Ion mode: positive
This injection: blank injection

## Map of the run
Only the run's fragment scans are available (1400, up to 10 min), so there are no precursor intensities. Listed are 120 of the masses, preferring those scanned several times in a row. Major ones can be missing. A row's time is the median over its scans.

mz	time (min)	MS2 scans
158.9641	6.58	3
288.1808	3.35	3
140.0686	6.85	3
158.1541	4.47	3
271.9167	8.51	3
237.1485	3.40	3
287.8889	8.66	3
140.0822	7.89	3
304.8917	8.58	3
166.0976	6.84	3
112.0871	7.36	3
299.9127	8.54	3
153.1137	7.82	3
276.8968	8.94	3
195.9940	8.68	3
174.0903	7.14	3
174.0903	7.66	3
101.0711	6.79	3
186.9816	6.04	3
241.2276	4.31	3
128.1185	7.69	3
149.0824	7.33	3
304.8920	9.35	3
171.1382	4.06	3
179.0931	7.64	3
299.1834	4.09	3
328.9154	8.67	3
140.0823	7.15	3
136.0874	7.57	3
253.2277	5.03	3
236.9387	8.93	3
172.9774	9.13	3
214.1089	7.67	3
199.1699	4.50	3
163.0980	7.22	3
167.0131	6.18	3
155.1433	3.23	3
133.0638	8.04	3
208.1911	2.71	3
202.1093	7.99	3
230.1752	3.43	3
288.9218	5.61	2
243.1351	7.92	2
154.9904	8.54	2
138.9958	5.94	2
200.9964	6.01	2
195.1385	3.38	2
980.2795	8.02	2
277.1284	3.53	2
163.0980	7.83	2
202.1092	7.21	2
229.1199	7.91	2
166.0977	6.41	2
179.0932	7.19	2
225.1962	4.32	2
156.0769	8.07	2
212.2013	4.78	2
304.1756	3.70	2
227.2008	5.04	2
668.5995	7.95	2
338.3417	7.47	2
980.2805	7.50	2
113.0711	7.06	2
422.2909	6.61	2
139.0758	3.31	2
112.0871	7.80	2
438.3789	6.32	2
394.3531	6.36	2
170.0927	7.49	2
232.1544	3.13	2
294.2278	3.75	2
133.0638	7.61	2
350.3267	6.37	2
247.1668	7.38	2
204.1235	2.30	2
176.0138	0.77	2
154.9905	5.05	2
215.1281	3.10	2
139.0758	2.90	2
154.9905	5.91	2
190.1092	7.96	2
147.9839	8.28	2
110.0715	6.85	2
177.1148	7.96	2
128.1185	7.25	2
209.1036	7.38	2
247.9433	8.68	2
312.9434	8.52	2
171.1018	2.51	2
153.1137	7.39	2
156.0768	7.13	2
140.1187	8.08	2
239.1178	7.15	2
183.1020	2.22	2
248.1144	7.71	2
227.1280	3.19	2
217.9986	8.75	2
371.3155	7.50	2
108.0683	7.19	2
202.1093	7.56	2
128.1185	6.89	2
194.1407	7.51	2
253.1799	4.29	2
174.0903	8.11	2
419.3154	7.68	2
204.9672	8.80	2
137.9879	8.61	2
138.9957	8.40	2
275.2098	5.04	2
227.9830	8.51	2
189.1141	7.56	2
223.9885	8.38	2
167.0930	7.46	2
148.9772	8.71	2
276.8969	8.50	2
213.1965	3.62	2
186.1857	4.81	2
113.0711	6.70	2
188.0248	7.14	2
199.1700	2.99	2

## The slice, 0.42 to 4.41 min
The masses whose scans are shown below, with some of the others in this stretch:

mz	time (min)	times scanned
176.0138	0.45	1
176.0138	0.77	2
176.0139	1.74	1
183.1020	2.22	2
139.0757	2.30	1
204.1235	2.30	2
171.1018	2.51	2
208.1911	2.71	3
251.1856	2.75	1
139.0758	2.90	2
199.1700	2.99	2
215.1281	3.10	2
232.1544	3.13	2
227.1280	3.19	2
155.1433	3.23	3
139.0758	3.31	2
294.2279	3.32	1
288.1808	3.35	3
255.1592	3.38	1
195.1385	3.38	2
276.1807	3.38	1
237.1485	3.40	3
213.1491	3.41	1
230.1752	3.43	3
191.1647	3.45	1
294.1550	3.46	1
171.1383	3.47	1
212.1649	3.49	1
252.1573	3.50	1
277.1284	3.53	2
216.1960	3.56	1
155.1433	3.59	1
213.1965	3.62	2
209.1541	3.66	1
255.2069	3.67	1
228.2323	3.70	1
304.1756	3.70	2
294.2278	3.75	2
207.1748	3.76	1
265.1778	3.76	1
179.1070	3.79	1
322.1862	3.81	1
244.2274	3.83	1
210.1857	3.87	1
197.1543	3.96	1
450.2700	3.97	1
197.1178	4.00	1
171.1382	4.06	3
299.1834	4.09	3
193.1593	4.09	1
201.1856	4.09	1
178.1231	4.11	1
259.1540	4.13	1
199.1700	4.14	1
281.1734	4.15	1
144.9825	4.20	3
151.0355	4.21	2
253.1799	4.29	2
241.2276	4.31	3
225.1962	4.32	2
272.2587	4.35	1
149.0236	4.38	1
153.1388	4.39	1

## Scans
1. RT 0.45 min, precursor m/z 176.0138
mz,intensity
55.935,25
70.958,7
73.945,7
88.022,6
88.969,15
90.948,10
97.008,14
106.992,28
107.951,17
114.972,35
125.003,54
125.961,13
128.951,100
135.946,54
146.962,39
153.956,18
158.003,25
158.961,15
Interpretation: Likely inorganic or metal-containing ion.

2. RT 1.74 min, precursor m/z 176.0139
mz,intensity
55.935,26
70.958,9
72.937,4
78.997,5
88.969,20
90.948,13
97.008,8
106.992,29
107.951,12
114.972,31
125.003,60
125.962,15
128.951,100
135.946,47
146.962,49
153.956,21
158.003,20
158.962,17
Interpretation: Likely inorganic or metal-containing ion.

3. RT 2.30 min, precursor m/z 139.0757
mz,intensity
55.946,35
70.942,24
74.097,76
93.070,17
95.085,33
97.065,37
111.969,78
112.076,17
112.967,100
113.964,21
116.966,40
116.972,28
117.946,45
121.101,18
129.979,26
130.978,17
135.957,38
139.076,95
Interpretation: Best ion formula, uncertain: C8H11O2+. Some main peaks are unassigned, so the spectrum may be mixed.

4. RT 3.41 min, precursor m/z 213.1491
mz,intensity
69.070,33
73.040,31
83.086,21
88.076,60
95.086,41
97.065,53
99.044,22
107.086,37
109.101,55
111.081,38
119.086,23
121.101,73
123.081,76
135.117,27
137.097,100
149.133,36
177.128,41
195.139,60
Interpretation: C12H21O3+; most likely C12H20O3 as [M+H]+. No structure assigned.
Peak formulas, by exact mass:
  195.139 C12H19O2+
  177.128 C12H17O+
  149.133 C11H17+
  137.097 C9H13O+
  135.117 C10H15+
  123.081 C8H11O+
  121.101 C9H13+
  119.086 C9H11+
  111.081 C7H11O+
  109.101 C8H13+
  107.086 C8H11+
  99.044 C5H7O2+
  97.065 C6H9O+
  95.086 C7H11+
  83.086 C6H11+
  69.070 C5H9+

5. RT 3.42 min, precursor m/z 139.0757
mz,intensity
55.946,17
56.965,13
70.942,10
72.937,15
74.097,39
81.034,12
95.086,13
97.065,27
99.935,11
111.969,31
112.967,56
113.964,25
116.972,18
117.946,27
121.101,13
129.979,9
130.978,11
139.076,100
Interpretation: Best ion formula, uncertain: C8H11O2+. Some main peaks are unassigned, so the spectrum may be mixed.

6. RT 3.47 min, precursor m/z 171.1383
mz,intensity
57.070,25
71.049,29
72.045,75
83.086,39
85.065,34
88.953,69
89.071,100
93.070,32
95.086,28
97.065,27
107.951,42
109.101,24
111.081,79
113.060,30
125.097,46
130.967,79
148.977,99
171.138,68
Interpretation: C10H19O2+; most likely C10H18O2 as [M+H]+. No structure assigned.

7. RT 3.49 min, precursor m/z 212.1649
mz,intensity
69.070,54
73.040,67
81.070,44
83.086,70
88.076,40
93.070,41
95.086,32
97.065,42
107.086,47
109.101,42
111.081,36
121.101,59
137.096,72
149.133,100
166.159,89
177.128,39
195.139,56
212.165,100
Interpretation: Composition C12H22NO2+; not identified further.
Peak formulas, by exact mass:
  212.165 C12H22NO2+ precursor
  195.139 C12H19O2+
  177.128 C12H17O+
  166.159 C11H20N+
  149.133 C11H17+
  137.096 C9H13O+
  121.101 C9H13+
  111.081 C7H11O+
  109.101 C8H13+
  107.086 C8H11+
  97.065 C6H9O+
  95.086 C7H11+
  93.070 C7H9+
  88.076 C4H10NO+
  83.086 C6H11+
  81.070 C6H9+
  69.070 C5H9+

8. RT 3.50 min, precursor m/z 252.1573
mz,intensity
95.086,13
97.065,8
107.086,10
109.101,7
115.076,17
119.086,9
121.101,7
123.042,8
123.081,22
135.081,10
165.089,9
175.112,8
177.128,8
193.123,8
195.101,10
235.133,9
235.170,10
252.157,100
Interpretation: Composition C12H23NNaO3+; not identified further. This ion alone may not settle the call.
Peak formulas, by exact mass:
  252.157 C12H23NNaO3+ precursor
  193.123 C12H17O2+
  177.128 C12H17O+
  175.112 C12H15O+
  165.089 C8H14NaO2+
  135.081 C9H11O+
  123.081 C8H11O+
  123.042 C5H8NaO2+
  121.101 C9H13+
  119.086 C9H11+
  115.076 C6H11O2+
  109.101 C8H13+
  107.086 C8H11+
  97.065 C6H9O+
  95.086 C7H11+

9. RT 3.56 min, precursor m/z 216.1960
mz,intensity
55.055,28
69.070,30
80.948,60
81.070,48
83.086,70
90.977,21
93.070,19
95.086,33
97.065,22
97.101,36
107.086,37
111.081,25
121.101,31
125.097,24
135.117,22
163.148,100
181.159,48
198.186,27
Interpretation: Composition C12H26NO2+; not identified further.
Peak formulas, by exact mass:
  198.186 C12H24NO+
  181.159 C12H21O+
  163.148 C12H19+
  135.117 C10H15+
  121.101 C9H13+
  111.081 C7H11O+
  107.086 C8H11+
  97.101 C7H13+
  97.065 C6H9O+
  95.086 C7H11+
  93.070 C7H9+
  83.086 C6H11+
  81.070 C6H9+
  69.070 C5H9+
  55.055 C4H7+
Ranked candidates for C12H25NO2 [M+H]+:
  12-hydroxydodecanamide, NC(=O)CCCCCCCCCCCO, p=0.15
  3-hydroxydodecanamide, CCCCCCCCCC(O)CC(N)=O, p=0.07
  not listed, p=0.78

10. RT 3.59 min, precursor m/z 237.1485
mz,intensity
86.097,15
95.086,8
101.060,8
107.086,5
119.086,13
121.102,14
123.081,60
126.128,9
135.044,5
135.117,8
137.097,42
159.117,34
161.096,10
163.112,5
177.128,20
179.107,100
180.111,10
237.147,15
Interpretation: Precursor ion composition C14H21O3+; no structure assigned.
Peak formulas, by exact mass:
  237.147 C14H21O3+ precursor
  179.107 C11H15O2+
  177.128 C12H17O+
  163.112 C11H15O+
  161.096 C11H13O+
  159.117 C12H15+
  137.097 C9H13O+
  135.117 C10H15+
  135.044 C8H7O2+
  123.081 C8H11O+
  121.102 C9H13+
  119.086 C9H11+
  107.086 C8H11+
  101.060 C5H9O2+
  95.086 C7H11+

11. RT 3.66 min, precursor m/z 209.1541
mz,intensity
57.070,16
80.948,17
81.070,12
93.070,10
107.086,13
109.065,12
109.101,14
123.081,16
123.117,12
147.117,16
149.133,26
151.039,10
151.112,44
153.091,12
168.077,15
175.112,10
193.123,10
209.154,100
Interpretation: C13H21O2+; most likely C13H20O2 as [M+H]+. No structure assigned.
Peak formulas, by exact mass:
  209.154 C13H21O2+ precursor
  193.123 C12H17O2+
  175.112 C12H15O+
  153.091 C9H13O2+
  151.112 C10H15O+
  149.133 C11H17+
  147.117 C11H15+
  123.117 C9H15+
  123.081 C8H11O+
  109.101 C8H13+
  109.065 C7H9O+
  107.086 C8H11+
  93.070 C7H9+
  81.070 C6H9+
  57.070 C4H9+
Ranked candidates for C13H20O2 [M+H]+:
  CC(=O)C=CC12OC1(C)CCCC2(C)C, p=0.40
  not listed, p=0.60

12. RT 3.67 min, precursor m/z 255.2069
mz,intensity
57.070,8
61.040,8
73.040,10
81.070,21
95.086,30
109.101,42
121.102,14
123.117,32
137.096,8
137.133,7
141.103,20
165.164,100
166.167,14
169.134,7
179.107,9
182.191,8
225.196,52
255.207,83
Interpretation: Best ion formula, uncertain: C14H27N2O2+.
Peak formulas, by exact mass:
  255.207 C14H27N2O2+ precursor
  225.196 C13H25N2O+
  182.191 C12H24N+
  169.134 C9H17N2O+
  165.164 C12H21+
  141.103 C7H13N2O+
  137.133 C10H17+
  137.096 C9H13O+
  123.117 C9H15+
  121.102 C9H13+
  109.101 C8H13+
  95.086 C7H11+
  81.070 C6H9+
  73.040 C2H5N2O+
  57.070 C4H9+

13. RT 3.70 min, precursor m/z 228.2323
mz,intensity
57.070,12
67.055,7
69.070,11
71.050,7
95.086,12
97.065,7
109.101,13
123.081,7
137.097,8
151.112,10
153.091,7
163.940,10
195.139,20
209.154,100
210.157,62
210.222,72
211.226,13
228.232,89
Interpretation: C14H30NO+; most likely C14H29NO as [M+H]+. No structure assigned.

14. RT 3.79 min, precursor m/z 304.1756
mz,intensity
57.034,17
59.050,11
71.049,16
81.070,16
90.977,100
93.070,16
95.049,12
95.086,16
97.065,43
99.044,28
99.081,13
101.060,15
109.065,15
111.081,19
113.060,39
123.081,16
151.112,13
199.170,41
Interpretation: Best ion formula, uncertain: C14H26NO6+.
Peak formulas, by exact mass:
  199.170 C12H23O2+
  151.112 C10H15O+
  123.081 C8H11O+
  113.060 C6H9O2+
  111.081 C7H11O+
  109.065 C7H9O+
  101.060 C5H9O2+
  99.081 C6H11O+
  99.044 C5H7O2+
  97.065 C6H9O+
  95.086 C7H11+
  95.049 C6H7O+
  93.070 C7H9+
  81.070 C6H9+
  71.049 C4H7O+
  59.050 C3H7O+
  57.034 C3H5O+

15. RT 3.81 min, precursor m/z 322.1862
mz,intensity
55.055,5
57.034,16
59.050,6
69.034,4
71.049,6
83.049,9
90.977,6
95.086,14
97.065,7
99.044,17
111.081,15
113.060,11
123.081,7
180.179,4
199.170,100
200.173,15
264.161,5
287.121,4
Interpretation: C14H28NO7+; most likely C14H24O7 as [M+NH4]+. No structure assigned.
Peak formulas, by exact mass:
  199.170 C12H23O2+
  123.081 C8H11O+
  113.060 C6H9O2+
  111.081 C7H11O+
  99.044 C5H7O2+
  97.065 C6H9O+
  95.086 C7H11+
  83.049 C5H7O+
  71.049 C4H7O+
  69.034 C4H5O+
  59.050 C3H7O+
  57.034 C3H5O+
  55.055 C4H7+

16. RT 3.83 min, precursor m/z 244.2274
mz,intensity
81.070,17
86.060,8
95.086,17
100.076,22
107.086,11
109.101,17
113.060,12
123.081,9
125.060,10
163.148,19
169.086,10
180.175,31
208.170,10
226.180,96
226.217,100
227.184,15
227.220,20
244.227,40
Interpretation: C14H30NO2+; most likely C14H29NO2 as [M+H]+. No structure assigned.
Peak formulas, by exact mass:
  244.227 C14H30NO2+ precursor
  226.217 C14H28NO+
  180.175 C12H22N+
  163.148 C12H19+
  123.081 C8H11O+
  113.060 C6H9O2+
  109.101 C8H13+
  107.086 C8H11+
  100.076 C5H10NO+
  95.086 C7H11+
  86.060 C4H8NO+
  81.070 C6H9+

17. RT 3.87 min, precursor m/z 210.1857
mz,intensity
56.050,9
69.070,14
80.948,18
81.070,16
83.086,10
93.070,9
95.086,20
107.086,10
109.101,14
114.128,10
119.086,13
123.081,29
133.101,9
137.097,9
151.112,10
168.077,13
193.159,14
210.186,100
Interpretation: Composition C13H24NO+; not identified further. A better scan would help confirm this.
Peak formulas, by exact mass:
  210.186 C13H24NO+ precursor
  193.159 C13H21O+
  151.112 C10H15O+
  137.097 C9H13O+
  133.101 C10H13+
  123.081 C8H11O+
  114.128 C7H16N+
  109.101 C8H13+
  107.086 C8H11+
  95.086 C7H11+
  93.070 C7H9+
  83.086 C6H11+
  81.070 C6H9+
  69.070 C5H9+
  56.050 C3H6N+

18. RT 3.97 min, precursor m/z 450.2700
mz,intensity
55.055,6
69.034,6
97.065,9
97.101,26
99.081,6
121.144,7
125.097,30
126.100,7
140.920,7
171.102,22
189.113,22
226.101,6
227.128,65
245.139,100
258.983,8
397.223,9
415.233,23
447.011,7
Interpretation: Best ion formula, uncertain: C21H40NO9+.
Peak formulas, by exact mass:
  415.233 C21H35O8+
  397.223 C21H33O7+
  245.139 C12H21O5+
  227.128 C12H19O4+
  189.113 C9H17O4+
  171.102 C9H15O3+
  125.097 C8H13O+
  99.081 C6H11O+
  97.101 C7H13+
  97.065 C6H9O+
  69.034 C4H5O+
  55.055 C4H7+

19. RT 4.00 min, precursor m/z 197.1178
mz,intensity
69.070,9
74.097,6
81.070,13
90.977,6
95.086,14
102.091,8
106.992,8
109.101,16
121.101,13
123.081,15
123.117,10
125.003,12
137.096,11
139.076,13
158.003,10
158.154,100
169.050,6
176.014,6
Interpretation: Best ion formula, uncertain: C11H17O3+. Some main peaks are unassigned, so the spectrum may be mixed.

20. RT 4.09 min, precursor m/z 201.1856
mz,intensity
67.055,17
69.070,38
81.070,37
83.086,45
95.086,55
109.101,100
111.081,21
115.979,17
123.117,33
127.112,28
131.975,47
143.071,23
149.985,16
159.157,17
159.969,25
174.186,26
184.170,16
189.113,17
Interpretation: Composition C12H25O2+; not identified further.
Peak formulas, by exact mass:
  127.112 C8H15O+
  123.117 C9H15+
  109.101 C8H13+
  95.086 C7H11+
  83.086 C6H11+
  81.070 C6H9+
  69.070 C5H9+
  67.055 C5H7+

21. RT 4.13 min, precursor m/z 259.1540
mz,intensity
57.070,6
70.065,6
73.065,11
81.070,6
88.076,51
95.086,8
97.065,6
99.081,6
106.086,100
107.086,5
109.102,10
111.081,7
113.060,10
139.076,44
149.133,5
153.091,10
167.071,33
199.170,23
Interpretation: Low-mass fragments fit 153.091 C9H13O2+, 139.076 C8H11O2+, 113.060 C6H9O2+, 111.081 C7H11O+, 109.102 C8H13+, 106.086 C4H12NO2+, 99.081 C6H11O+, 97.065 C6H9O+, 95.086 C7H11+, 88.076 C4H10NO+, 81.070 C6H9+, 73.065 C4H9O+, 70.065 C4H8N+, 57.070 C4H9+.

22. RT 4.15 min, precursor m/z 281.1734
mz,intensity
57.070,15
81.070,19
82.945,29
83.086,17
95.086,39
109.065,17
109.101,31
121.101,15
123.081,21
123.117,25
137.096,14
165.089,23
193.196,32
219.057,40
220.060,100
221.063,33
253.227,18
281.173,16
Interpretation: Low-mass fragments fit 137.096 C9H13O+, 123.117 C9H15+, 123.081 C8H11O+, 121.101 C9H13+, 109.101 C8H13+, 109.065 C7H9O+, 95.086 C7H11+, 83.086 C6H11+, 81.070 C6H9+, 57.070 C4H9+.

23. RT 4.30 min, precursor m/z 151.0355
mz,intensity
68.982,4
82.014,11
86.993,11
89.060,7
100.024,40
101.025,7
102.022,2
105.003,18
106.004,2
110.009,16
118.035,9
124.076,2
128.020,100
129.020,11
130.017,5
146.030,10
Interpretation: Reads as magnesium adduct ion (MgC5H7N2O2+).

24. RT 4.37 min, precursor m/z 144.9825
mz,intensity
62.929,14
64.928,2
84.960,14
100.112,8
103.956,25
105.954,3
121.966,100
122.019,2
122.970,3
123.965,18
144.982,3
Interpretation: Likely inorganic or metal-containing ion.

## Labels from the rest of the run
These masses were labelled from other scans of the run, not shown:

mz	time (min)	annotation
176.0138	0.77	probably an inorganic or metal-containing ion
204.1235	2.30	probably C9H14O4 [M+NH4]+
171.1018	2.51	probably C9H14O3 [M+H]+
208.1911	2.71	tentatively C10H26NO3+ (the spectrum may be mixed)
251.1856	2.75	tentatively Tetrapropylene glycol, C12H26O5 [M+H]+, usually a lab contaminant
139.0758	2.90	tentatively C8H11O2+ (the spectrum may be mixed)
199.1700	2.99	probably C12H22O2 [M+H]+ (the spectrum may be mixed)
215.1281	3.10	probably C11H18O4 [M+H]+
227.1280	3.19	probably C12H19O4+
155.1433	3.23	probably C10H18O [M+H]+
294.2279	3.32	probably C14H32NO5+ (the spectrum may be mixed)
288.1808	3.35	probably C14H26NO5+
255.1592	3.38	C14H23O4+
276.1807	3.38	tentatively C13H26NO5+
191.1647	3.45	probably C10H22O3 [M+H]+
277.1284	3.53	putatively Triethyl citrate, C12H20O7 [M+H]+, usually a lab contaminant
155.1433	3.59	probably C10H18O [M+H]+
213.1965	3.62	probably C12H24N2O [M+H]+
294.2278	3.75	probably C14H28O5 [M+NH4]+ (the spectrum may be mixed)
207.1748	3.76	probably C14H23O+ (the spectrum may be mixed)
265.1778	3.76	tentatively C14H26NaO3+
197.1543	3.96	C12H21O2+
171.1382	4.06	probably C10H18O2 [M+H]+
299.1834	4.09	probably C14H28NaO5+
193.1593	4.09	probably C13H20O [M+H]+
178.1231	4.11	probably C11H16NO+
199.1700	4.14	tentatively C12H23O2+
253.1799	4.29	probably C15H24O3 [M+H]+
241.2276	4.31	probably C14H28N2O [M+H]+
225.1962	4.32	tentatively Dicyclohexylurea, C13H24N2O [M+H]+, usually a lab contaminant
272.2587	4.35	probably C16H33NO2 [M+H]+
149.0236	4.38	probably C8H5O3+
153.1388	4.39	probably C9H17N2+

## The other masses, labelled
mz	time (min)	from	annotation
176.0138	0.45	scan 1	probably an inorganic or metal-containing ion
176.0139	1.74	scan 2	probably an inorganic or metal-containing ion
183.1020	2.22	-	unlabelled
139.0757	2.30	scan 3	tentatively C8H11O2+ (the spectrum may be mixed)
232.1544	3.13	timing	probably [M+NH4]+ of the molecule that gives 215.1281 (C11H18O4)
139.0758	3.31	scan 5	tentatively C8H11O2+ (the spectrum may be mixed)
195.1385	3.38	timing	probably [M+H-H2O]+ of the molecule that gives 213.1491 (C12H20O3)
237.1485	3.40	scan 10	C14H21O3+
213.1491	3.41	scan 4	probably C12H20O3 [M+H]+
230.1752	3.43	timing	probably [M+NH4]+ of the molecule that gives 213.1491 (C12H20O3)
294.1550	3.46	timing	probably [M+NH4]+ of the molecule that gives 277.1284 (putatively Triethyl citrate), usually a lab contaminant
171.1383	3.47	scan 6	probably C10H18O2 [M+H]+
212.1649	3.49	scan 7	C12H22NO2+
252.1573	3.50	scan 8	probably C12H23NNaO3+
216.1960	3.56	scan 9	C12H26NO2+
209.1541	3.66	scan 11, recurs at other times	probably C13H20O2 [M+H]+ (perhaps background, or a peak's tail)
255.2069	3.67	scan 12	tentatively C14H27N2O2+
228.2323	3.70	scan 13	probably C14H29NO [M+H]+
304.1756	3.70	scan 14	tentatively C14H26NO6+
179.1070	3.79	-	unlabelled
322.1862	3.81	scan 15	probably C14H24O7 [M+NH4]+
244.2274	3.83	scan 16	probably C14H29NO2 [M+H]+
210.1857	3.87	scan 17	probably C13H24NO+
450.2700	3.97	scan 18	tentatively C21H40NO9+
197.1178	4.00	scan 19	tentatively C11H17O3+ (the spectrum may be mixed)
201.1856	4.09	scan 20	C12H25O2+
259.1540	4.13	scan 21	unlabelled
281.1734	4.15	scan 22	unlabelled
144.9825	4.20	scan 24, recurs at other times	probably an inorganic or metal-containing ion (perhaps background, or a peak's tail)
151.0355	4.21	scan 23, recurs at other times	probably a magnesium adduct ion (perhaps background, or a peak's tail)

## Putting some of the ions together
- At 3.10 min, 2 masses probably come from one molecule, C11H18O4: 215.1281 [M+H]+ and 232.1544 [M+NH4]+.
- At 3.41 min, 3 masses probably come from one molecule, C12H20O3: 213.1491 [M+H]+, 230.1752 [M+NH4]+ and 195.1385 [M+H-H2O]+.
- At 3.53 min, 2 masses probably come from one molecule, putatively Triethyl citrate (C12H20O7), usually a lab contaminant: 277.1284 [M+H]+ and 294.1550 [M+NH4]+.